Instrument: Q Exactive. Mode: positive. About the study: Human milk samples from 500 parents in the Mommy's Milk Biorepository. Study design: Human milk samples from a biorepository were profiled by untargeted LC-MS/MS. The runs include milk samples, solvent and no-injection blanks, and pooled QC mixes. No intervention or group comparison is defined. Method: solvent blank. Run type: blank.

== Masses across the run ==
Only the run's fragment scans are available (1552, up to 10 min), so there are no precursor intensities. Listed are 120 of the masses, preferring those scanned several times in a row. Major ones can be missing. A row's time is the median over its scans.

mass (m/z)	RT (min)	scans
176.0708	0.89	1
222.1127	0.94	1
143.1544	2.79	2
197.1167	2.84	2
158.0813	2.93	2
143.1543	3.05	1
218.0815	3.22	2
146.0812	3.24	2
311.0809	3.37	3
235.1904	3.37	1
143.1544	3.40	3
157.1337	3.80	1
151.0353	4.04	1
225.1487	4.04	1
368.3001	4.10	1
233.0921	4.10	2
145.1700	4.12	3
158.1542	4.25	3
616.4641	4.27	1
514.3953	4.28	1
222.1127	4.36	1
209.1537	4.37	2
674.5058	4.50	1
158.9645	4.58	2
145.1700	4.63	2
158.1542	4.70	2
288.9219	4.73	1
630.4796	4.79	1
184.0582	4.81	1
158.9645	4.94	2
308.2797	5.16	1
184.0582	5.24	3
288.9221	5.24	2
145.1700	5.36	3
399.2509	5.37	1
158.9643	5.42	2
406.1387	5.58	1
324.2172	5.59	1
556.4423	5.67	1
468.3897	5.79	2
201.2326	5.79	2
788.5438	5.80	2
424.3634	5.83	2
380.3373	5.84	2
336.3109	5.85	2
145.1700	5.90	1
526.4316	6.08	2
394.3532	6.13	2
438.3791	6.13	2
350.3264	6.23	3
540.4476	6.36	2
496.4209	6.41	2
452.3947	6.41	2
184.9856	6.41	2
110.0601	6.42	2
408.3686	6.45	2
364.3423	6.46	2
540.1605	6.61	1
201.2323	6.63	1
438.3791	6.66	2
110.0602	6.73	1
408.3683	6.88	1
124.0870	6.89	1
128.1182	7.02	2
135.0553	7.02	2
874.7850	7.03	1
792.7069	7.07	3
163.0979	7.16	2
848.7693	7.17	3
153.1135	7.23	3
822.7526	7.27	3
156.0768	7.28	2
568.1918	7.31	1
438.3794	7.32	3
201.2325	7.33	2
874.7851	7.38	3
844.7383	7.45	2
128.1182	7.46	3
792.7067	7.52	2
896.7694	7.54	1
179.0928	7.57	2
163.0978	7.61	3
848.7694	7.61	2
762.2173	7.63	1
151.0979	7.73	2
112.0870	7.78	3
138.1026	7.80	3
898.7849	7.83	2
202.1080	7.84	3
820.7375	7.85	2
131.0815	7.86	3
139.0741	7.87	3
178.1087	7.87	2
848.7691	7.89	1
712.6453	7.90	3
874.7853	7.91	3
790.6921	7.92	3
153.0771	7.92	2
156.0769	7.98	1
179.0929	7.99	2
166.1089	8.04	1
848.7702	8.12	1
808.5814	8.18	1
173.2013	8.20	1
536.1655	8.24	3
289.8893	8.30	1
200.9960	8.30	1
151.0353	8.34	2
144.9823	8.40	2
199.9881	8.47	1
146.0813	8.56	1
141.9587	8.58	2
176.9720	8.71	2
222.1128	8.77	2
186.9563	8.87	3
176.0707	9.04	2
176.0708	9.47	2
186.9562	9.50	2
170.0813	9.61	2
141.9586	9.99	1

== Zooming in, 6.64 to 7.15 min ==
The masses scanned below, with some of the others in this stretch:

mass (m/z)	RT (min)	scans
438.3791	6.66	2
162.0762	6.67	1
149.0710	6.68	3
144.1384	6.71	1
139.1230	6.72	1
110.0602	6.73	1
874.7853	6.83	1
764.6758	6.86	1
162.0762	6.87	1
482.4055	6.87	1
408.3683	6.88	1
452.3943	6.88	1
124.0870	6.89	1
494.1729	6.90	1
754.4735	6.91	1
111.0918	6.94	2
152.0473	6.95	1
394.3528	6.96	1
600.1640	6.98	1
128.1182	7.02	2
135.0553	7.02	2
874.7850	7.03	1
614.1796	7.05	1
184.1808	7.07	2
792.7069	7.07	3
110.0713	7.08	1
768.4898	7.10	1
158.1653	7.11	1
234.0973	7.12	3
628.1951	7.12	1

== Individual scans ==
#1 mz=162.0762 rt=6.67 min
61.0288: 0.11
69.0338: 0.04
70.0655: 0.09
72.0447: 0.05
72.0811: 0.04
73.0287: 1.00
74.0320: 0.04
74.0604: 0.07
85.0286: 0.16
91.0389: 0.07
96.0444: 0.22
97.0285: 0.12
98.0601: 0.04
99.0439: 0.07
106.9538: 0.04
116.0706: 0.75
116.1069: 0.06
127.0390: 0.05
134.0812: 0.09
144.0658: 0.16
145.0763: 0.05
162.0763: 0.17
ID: The ion is C6H12NO4+.
Annotated peaks:
- 162.0763 = C6H12NO4+ (precursor)
- 144.0658 = C6H10NO3+ (loss of H2O)
- 134.0812 = C5H12NO3+ (loss of CO)
- 127.0390 = C6H7O3+ (loss of H2O + NH3)
- 116.0706 = C5H10NO2+ (loss of CH2O2)
- 99.0439 = C5H7O2+ (loss of CH5NO2)
- 98.0601 = C5H8NO+ (loss of CH2O2 + H2O)
- 97.0285 = C5H5O2+
- 96.0444 = C5H6NO+
- 91.0389 = C3H7O3+ (loss of C3H5NO)
- 85.0286 = C4H5O2+ (loss of C2H7NO2)
- 74.0604 = C3H8NO+ (loss of C3H4O3)
- 73.0287 = C3H5O2+ (loss of C3H7NO2)
- 72.0811 = C4H10N+ (loss of C2H2O4)
- 72.0447 = C3H6NO+ (loss of C3H6O3)
- 70.0655 = C4H8N+ (loss of C2H4O4)
- 69.0338 = C4H5O+ (loss of C2H7NO3)
- 61.0288 = C2H5O2+ (loss of C4H7NO2)

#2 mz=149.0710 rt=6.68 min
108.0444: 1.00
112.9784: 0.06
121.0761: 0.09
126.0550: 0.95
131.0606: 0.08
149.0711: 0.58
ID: The ion is C8H9N2O+.
Annotated peaks:
- 149.0711 = C8H9N2O+ (precursor)
- 131.0606 = C8H7N2+ (loss of H2O)
- 121.0761 = C7H9N2+ (loss of CO)
- 108.0444 = C6H6NO+ (loss of C2H3N)

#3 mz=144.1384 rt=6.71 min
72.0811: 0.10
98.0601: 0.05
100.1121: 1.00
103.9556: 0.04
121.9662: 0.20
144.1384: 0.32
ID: Likely formula C8H17NO ([M+H]+, ion C8H18NO+).
Annotated peaks:
- 144.1384 = C8H18NO+ (precursor)
- 100.1121 = C6H14N+ (loss of C2H4O)
- 72.0811 = C4H10N+ (loss of C4H8O)

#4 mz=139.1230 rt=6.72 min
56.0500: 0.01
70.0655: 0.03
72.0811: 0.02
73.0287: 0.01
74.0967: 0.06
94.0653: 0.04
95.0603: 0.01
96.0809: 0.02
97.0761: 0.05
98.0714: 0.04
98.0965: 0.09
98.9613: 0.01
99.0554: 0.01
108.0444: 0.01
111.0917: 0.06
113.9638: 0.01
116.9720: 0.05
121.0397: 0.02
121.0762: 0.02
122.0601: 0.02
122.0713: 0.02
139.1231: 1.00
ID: Tentative composition C8H15N2+.
Annotated peaks:
- 139.1231 = C8H15N2+ (precursor)
- 111.0917 = C6H11N2+ (loss of C2H4)
- 98.0965 = C6H12N+ (loss of C2H3N)
- 97.0761 = C5H9N2+ (loss of C3H6)
- 96.0809 = C6H10N+ (loss of C2H5N)
- 95.0603 = C5H7N2+ (loss of C3H8)
- 94.0653 = C6H8N+ (loss of C2H7N)
- 74.0967 = C4H12N+ (loss of C4H3N)
- 72.0811 = C4H10N+ (loss of C4H5N)
- 70.0655 = C4H8N+ (loss of C4H7N)
- 56.0500 = C3H6N+ (loss of C5H9N)

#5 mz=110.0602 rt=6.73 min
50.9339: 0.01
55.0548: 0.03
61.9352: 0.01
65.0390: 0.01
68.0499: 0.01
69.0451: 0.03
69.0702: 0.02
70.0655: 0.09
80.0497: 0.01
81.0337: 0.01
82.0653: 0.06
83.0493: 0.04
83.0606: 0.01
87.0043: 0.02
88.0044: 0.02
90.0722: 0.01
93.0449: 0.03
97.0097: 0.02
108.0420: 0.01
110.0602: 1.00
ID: Tentative composition C6H8NO+.
Annotated peaks:
- 110.0602 = C6H8NO+ (precursor)
- 83.0493 = C5H7O+ (loss of HCN)
- 82.0653 = C5H8N+ (loss of CO)
- 81.0337 = C5H5O+ (loss of CH3N)
- 80.0497 = C5H6N+ (loss of CH2O)
- 68.0499 = C4H6N+ (loss of C2H2O)
- 65.0390 = C5H5+ (loss of CH3NO)
- 55.0548 = C4H7+ (loss of C2HNO)

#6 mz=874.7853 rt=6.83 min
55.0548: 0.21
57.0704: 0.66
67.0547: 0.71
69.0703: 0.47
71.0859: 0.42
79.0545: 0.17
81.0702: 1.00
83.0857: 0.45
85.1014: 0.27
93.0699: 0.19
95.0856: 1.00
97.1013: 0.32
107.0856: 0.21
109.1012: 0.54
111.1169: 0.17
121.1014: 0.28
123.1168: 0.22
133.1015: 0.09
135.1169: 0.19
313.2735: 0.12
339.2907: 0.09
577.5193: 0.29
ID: Level 3: TG 52:3 | C55H100O6 | [M+NH4]+.
Annotated peaks:
- 577.5193 = C37H69O4+
- 339.2907 = C21H39O3+
- 313.2735 = C19H37O3+
- 135.1169 = C10H15+
- 133.1015 = C10H13+
- 123.1168 = C9H15+
- 121.1014 = C9H13+
- 111.1169 = C8H15+
- 109.1012 = C8H13+
- 107.0856 = C8H11+
- 97.1013 = C7H13+
- 95.0856 = C7H11+
- 93.0699 = C7H9+
- 85.1014 = C6H13+
- 83.0857 = C6H11+
- 81.0702 = C6H9+
- 79.0545 = C6H7+
- 71.0859 = C5H11+
- 69.0703 = C5H9+
- 67.0547 = C5H7+
- 57.0704 = C4H9+
- 55.0548 = C4H7+

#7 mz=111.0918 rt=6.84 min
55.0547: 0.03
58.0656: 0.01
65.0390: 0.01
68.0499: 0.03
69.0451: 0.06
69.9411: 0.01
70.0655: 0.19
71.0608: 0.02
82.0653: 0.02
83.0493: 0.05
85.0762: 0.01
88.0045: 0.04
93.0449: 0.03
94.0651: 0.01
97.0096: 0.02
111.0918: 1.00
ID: The ion is C6H11N2+.
Annotated peaks:
- 111.0918 = C6H11N2+ (precursor)
- 94.0651 = C6H8N+ (loss of NH3)
- 85.0762 = C4H9N2+ (loss of C2H2)
- 82.0653 = C5H8N+ (loss of CH3N)
- 71.0608 = C3H7N2+ (loss of C3H4)
- 70.0655 = C4H8N+ (loss of C2H3N)
- 69.0451 = C3H5N2+ (loss of C3H6)
- 68.0499 = C4H6N+ (loss of C2H5N)
- 65.0390 = C5H5+ (loss of CH6N2)
- 58.0656 = C3H8N+ (loss of C3H3N)
- 55.0547 = C4H7+ (loss of C2H4N2)

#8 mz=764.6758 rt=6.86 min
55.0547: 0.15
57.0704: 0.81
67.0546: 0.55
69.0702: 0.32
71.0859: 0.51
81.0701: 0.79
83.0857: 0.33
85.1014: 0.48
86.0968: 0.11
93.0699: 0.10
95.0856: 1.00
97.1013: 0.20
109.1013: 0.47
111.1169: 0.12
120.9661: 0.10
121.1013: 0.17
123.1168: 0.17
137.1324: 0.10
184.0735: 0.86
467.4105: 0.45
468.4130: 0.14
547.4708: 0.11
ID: Precursor ion composition C47H90NO6+; no structure assigned.
Annotated peaks:
- 547.4708 = C35H63O4+
- 467.4105 = C29H55O4+
- 137.1324 = C10H17+
- 123.1168 = C9H15+
- 121.1013 = C9H13+
- 111.1169 = C8H15+
- 109.1013 = C8H13+
- 97.1013 = C7H13+
- 95.0856 = C7H11+
- 93.0699 = C7H9+
- 86.0968 = C5H12N+
- 85.1014 = C6H13+
- 83.0857 = C6H11+
- 81.0701 = C6H9+
- 71.0859 = C5H11+
- 69.0702 = C5H9+
- 67.0546 = C5H7+
- 57.0704 = C4H9+
- 55.0547 = C4H7+

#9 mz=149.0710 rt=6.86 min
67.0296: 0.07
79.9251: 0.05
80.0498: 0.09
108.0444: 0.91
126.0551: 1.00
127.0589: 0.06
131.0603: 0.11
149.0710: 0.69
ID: The ion is C8H9N2O+.
Annotated peaks:
- 149.0710 = C8H9N2O+ (precursor)
- 131.0603 = C8H7N2+ (loss of H2O)
- 108.0444 = C6H6NO+ (loss of C2H3N)
- 80.0498 = C5H6N+ (loss of C3H3NO)
- 67.0296 = C3H3N2+ (loss of C5H6O)

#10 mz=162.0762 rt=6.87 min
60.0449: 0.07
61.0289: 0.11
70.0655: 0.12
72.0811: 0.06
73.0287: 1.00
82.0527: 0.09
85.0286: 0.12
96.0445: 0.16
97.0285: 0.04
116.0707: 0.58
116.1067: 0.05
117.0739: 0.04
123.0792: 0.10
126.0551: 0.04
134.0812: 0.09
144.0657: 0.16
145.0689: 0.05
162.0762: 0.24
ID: The ion is C6H12NO4+.
Annotated peaks:
- 162.0762 = C6H12NO4+ (precursor)
- 144.0657 = C6H10NO3+ (loss of H2O)
- 134.0812 = C5H12NO3+ (loss of CO)
- 126.0551 = C6H8NO2+ (loss of 2 H2O)
- 116.0707 = C5H10NO2+ (loss of CH2O2)
- 97.0285 = C5H5O2+
- 96.0445 = C5H6NO+
- 85.0286 = C4H5O2+ (loss of C2H7NO2)
- 73.0287 = C3H5O2+ (loss of C3H7NO2)
- 72.0811 = C4H10N+ (loss of C2H2O4)
- 70.0655 = C4H8N+ (loss of C2H4O4)
- 61.0289 = C2H5O2+ (loss of C4H7NO2)
- 60.0449 = C2H6NO+ (loss of C4H6O3)

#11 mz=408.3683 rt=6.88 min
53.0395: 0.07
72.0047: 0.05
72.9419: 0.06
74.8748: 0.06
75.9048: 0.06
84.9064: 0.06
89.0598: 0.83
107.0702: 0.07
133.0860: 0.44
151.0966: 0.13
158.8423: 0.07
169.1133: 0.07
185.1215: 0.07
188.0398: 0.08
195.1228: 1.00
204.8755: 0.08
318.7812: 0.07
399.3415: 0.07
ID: Tentatively 2-[2-[2-(2-tetradecoxyethoxy)ethoxy]ethoxy]ethanol, CCCCCCCCCCCCCCOCCOCCOCCOCCO or a related isomer (C22H46O5, [M+NH4]+). Class: Organooxygen compounds. A better scan would help confirm this.
Annotated peaks:
- 195.1228 = C8H19O5+
- 151.0966 = C6H15O4+
- 107.0702 = C4H11O3+
- 53.0395 = C4H5+

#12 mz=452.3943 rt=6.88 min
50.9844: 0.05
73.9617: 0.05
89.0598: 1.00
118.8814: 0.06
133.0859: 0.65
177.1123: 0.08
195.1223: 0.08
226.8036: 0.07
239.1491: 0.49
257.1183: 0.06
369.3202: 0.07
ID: [M+NH4]+ of C24H50O6; probably CCCCCCCCCCCCCCOCCOCCOCCOCCOCCO or a near isomer. Class: Organooxygen compounds.
Annotated peaks:
- 239.1491 = C10H23O6+
- 195.1223 = C8H19O5+

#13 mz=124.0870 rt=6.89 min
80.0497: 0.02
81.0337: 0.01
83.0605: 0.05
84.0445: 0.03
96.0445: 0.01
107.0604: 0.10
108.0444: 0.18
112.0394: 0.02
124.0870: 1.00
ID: Likely formula C6H9N3 ([M+H]+, ion C6H10N3+).

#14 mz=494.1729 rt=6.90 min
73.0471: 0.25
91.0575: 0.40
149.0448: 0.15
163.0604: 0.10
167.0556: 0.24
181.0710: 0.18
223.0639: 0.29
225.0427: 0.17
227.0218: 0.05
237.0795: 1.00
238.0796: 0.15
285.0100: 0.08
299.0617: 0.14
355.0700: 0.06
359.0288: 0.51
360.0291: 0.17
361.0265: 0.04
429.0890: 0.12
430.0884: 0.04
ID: Likely siloxane background ion.

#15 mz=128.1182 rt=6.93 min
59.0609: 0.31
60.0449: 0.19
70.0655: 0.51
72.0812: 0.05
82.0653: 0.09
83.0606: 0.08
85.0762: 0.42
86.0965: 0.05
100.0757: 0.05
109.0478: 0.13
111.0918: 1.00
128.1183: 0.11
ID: The ion is C6H14N3+.
Possible structures for C6H13N3 [M+H]+ (probability):
- 2-(2-methyl-4,5-dihydroimidazol-1-yl)ethanamine, CC1=NCCN1CCN 10%
- something else 90%
Annotated peaks:
- 128.1183 = C6H14N3+ (precursor)
- 111.0918 = C6H11N2+ (loss of NH3)
- 86.0965 = C5H12N+ (loss of CH2N2)
- 85.0762 = C4H9N2+ (loss of C2H5N)
- 83.0606 = C4H7N2+ (loss of C2H7N)
- 82.0653 = C5H8N+ (loss of CH6N2)
- 72.0812 = C4H10N+ (loss of C2H4N2)
- 70.0655 = C4H8N+ (loss of C2H6N2)
- 59.0609 = C2H7N2+ (loss of C4H7N)

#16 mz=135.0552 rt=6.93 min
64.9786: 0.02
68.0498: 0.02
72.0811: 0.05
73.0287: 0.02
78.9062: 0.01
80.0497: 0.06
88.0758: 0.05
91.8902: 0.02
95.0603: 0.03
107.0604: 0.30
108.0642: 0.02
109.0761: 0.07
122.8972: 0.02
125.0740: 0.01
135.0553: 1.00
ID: The ion is C7H7N2O+.
Annotated peaks:
- 135.0553 = C7H7N2O+ (precursor)
- 107.0604 = C6H7N2+ (loss of CO)
- 80.0497 = C5H6N+ (loss of C2HNO)
- 68.0498 = C4H6N+ (loss of C3HNO)

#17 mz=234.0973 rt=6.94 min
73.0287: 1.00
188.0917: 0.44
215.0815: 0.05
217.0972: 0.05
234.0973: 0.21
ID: The ion is C9H16NO6+. Class: Carboxylic acids and derivatives.
Possible structures for C9H15NO6 [M+H]+ (probability):
- 2-[bis(2-formyloxyethyl)amino]ethyl formate, O=COCCN(CCOC=O)CCOC=O 42%
- 3-[bis(2-formyloxyethyl)amino]propanoic acid, O=COCCN(CCOC=O)CCC(=O)O 5%
- 3-[bis(2-carboxyethyl)amino]propanoic acid, O=C(O)CCN(CCC(=O)O)CCC(=O)O 4%
- something else 49%
Annotated peaks:
- 234.0973 = C9H16NO6+ (precursor)
- 188.0917 = C8H14NO4+ (loss of CH2O2)
- 73.0287 = C3H5O2+ (loss of C6H11NO4)

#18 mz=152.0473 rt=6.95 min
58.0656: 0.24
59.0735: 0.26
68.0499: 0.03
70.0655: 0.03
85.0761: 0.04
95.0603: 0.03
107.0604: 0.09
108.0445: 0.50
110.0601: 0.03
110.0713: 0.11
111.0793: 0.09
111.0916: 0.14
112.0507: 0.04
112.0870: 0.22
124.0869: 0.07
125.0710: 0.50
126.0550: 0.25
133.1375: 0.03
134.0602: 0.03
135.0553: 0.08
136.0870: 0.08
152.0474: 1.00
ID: Tentative composition C6H11KNO+. This ion alone may not settle the call. Much of the strong signal is not assigned to this ion.

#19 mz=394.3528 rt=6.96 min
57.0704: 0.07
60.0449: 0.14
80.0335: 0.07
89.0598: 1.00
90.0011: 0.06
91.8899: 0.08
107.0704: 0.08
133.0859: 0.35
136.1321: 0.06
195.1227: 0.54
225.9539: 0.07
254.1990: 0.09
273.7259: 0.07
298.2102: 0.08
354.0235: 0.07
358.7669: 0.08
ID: Likely formula C21H44O5 ([M+NH4]+, ion C21H48NO5+). Class: Organooxygen compounds.
Possible structures for C21H44O5 [M+NH4]+ (probability):
- 2-[2-[2-(2-tridecoxyethoxy)ethoxy]ethoxy]ethanol, CCCCCCCCCCCCCOCCOCCOCCOCCO 13%
- 2-[2-[2-(2-tridecan-7-yloxyethoxy)ethoxy]ethoxy]ethanol, CCCCCCC(CCCCCC)OCCOCCOCCOCCO 6%
- CCCCCCCCCCCC(C)OCCOCCOCCOCCO (in silico) 4%
- something else 77%
Annotated peaks:
- 195.1227 = C8H19O5+ (loss of C13H29N)
- 107.0704 = C4H11O3+
- 57.0704 = C4H9+

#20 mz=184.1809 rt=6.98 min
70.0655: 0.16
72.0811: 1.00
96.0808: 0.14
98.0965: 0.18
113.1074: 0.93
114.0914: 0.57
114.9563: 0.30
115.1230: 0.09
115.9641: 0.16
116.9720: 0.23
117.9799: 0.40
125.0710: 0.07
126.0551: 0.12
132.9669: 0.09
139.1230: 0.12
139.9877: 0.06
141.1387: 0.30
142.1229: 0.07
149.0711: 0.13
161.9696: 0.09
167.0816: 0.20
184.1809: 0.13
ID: Tentative composition C10H22N3+.
Possible structures for C10H23N3O [M+H-H2O]+ (probability):
- N-[4-(4-aminobutylamino)butyl]acetamide, CC(=O)NCCCCNCCCCN 10%
- something else 90%
Annotated peaks:
- 184.1809 = C10H22N3+ (precursor)
- 141.1387 = C8H17N2+ (loss of C2H5N)
- 139.1230 = C8H15N2+ (loss of C2H7N)
- 115.1230 = C6H15N2+ (loss of C4H7N)
- 113.1074 = C6H13N2+ (loss of C4H9N)
- 98.0965 = C6H12N+ (loss of C4H10N2)
- 96.0808 = C6H10N+ (loss of C4H12N2)
- 72.0811 = C4H10N+ (loss of C6H12N2)
- 70.0655 = C4H8N+ (loss of C6H14N2)

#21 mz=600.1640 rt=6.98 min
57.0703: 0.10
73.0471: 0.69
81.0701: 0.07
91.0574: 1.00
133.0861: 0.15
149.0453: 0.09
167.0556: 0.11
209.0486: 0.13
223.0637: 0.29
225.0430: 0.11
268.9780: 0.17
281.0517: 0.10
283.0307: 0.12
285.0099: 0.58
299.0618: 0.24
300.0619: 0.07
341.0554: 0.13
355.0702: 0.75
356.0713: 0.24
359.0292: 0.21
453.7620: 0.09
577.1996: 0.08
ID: Small ions: 133.0861 C6H13O3+, 81.0701 C6H9+, 57.0703 C4H9+.

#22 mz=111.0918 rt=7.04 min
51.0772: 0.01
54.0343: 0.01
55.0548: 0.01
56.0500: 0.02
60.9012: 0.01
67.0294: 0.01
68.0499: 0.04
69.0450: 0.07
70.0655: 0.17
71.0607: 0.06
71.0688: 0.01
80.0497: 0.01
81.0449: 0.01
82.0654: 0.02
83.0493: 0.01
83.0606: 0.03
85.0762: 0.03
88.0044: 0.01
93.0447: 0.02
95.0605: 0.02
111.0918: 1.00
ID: The ion is C6H11N2+.
Annotated peaks:
- 111.0918 = C6H11N2+ (precursor)
- 95.0605 = C5H7N2+ (loss of CH4)
- 85.0762 = C4H9N2+ (loss of C2H2)
- 83.0606 = C4H7N2+ (loss of C2H4)
- 82.0654 = C5H8N+ (loss of CH3N)
- 81.0449 = C4H5N2+ (loss of C2H6)
- 80.0497 = C5H6N+ (loss of CH5N)
- 71.0607 = C3H7N2+ (loss of C3H4)
- 70.0655 = C4H8N+ (loss of C2H3N)
- 69.0450 = C3H5N2+ (loss of C3H6)
- 68.0499 = C4H6N+ (loss of C2H5N)
- 67.0294 = C3H3N2+ (loss of C3H8)
- 56.0500 = C3H6N+ (loss of C3H5N)
- 55.0548 = C4H7+ (loss of C2H4N2)
- 54.0343 = C3H4N+ (loss of C3H7N)

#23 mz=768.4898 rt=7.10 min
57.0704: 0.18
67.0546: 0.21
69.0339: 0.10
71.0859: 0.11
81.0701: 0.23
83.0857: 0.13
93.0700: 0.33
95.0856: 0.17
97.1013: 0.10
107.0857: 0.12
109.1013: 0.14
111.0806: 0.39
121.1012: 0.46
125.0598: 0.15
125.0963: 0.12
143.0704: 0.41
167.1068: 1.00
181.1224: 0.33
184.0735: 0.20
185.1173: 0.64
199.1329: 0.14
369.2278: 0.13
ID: Likely Monactin, CCC1CC2CCC(O2)C(C)C(=O)OC(C)CC2CCC(O2)C(C)C(=O)OC(C)CC2CCC(O2)C(C)C(=O)OC(C)CC2CCC(O2)C(C)C(=O)O1 (C41H66O12, [M+NH4]+). Class: Macrolides and analogues.
Possible structures for C41H66O12 [M+NH4]+ (probability):
- Monactin, CCC1CC2CCC(O2)C(C)C(=O)OC(C)CC2CCC(O2)C(C)C(=O)OC(C)CC2CCC(O2)C(C)C(=O)OC(C)CC2CCC(O2)C(C)C(=O)O1 87%
- something else 13%
Annotated peaks:
- 369.2278 = C20H33O6+
- 199.1329 = C11H19O3+
- 185.1173 = C10H17O3+
- 181.1224 = C11H17O2+
- 167.1068 = C10H15O2+
- 143.0704 = C7H11O3+
- 125.0963 = C8H13O+
- 125.0598 = C7H9O2+
- 121.1012 = C9H13+
- 111.0806 = C7H11O+
- 109.1013 = C8H13+
- 107.0857 = C8H11+
- 97.1013 = C7H13+
- 95.0856 = C7H11+
- 93.0700 = C7H9+
- 83.0857 = C6H11+
- 81.0701 = C6H9+
- 71.0859 = C5H11+
- 69.0339 = C4H5O+
- 67.0546 = C5H7+
- 57.0704 = C4H9+

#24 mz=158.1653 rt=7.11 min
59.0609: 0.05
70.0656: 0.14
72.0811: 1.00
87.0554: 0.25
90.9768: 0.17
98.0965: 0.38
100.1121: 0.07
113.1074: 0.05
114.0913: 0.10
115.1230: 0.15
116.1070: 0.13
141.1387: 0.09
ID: Likely formula C8H19N3 ([M+H]+, ion C8H20N3+).
Annotated peaks:
- 141.1387 = C8H17N2+ (loss of NH3)
- 115.1230 = C6H15N2+ (loss of C2H5N)
- 113.1074 = C6H13N2+ (loss of C2H7N)
- 100.1121 = C6H14N+ (loss of C2H6N2)
- 98.0965 = C6H12N+ (loss of C2H8N2)
- 72.0811 = C4H10N+ (loss of C4H10N2)
- 70.0656 = C4H8N+ (loss of C4H12N2)
- 59.0609 = C2H7N2+ (loss of C6H13N)

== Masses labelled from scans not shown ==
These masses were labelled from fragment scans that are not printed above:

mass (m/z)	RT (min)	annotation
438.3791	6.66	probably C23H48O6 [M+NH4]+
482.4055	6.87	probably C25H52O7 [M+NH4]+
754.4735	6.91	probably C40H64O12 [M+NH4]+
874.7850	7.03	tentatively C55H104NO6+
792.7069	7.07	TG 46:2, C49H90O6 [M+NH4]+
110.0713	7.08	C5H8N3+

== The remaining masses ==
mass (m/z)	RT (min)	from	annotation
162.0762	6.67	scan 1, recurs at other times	C6H12NO4+ (perhaps background, or a peak's tail)
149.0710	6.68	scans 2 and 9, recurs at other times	C8H9N2O+ (perhaps background, or a peak's tail)
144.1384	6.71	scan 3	probably C8H17NO [M+H]+
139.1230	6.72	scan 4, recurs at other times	tentatively C8H15N2+ (perhaps background, or a peak's tail)
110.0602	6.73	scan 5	tentatively C6H8NO+
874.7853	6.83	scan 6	TG 52:3, C55H100O6 [M+NH4]+
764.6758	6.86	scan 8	C47H90NO6+
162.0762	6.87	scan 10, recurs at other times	C6H12NO4+ (perhaps background, or a peak's tail)
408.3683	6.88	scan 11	tentatively 2-[2-[2-(2-tetradecoxyethoxy)ethoxy]ethoxy]ethanol or an isomer, C22H46O5 [M+NH4]+, usually a lab contaminant
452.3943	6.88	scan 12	likely CCCCCCCCCCCCCCOCCOCCOCCOCCOCCO or an isomer, C24H50O6 [M+NH4]+, usually a lab contaminant
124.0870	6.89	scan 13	probably C6H9N3 [M+H]+
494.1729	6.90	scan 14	probably a siloxane background ion
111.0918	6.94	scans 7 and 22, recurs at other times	C6H11N2+ (perhaps background, or a peak's tail)
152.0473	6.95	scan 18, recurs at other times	tentatively C6H11KNO+ (the spectrum may be mixed) (perhaps background, or a peak's tail)
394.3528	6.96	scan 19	probably C21H44O5 [M+NH4]+
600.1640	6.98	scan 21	not assigned
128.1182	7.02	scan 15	C6H14N3+
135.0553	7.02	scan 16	C7H7N2O+
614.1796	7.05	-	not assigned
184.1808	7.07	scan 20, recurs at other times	tentatively C10H22N3+ (perhaps background, or a peak's tail)
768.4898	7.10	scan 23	likely Monactin, C41H66O12 [M+NH4]+
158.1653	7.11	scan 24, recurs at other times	probably C8H19N3 [M+H]+ (perhaps background, or a peak's tail)
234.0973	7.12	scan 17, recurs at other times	C9H16NO6+ (perhaps background, or a peak's tail)
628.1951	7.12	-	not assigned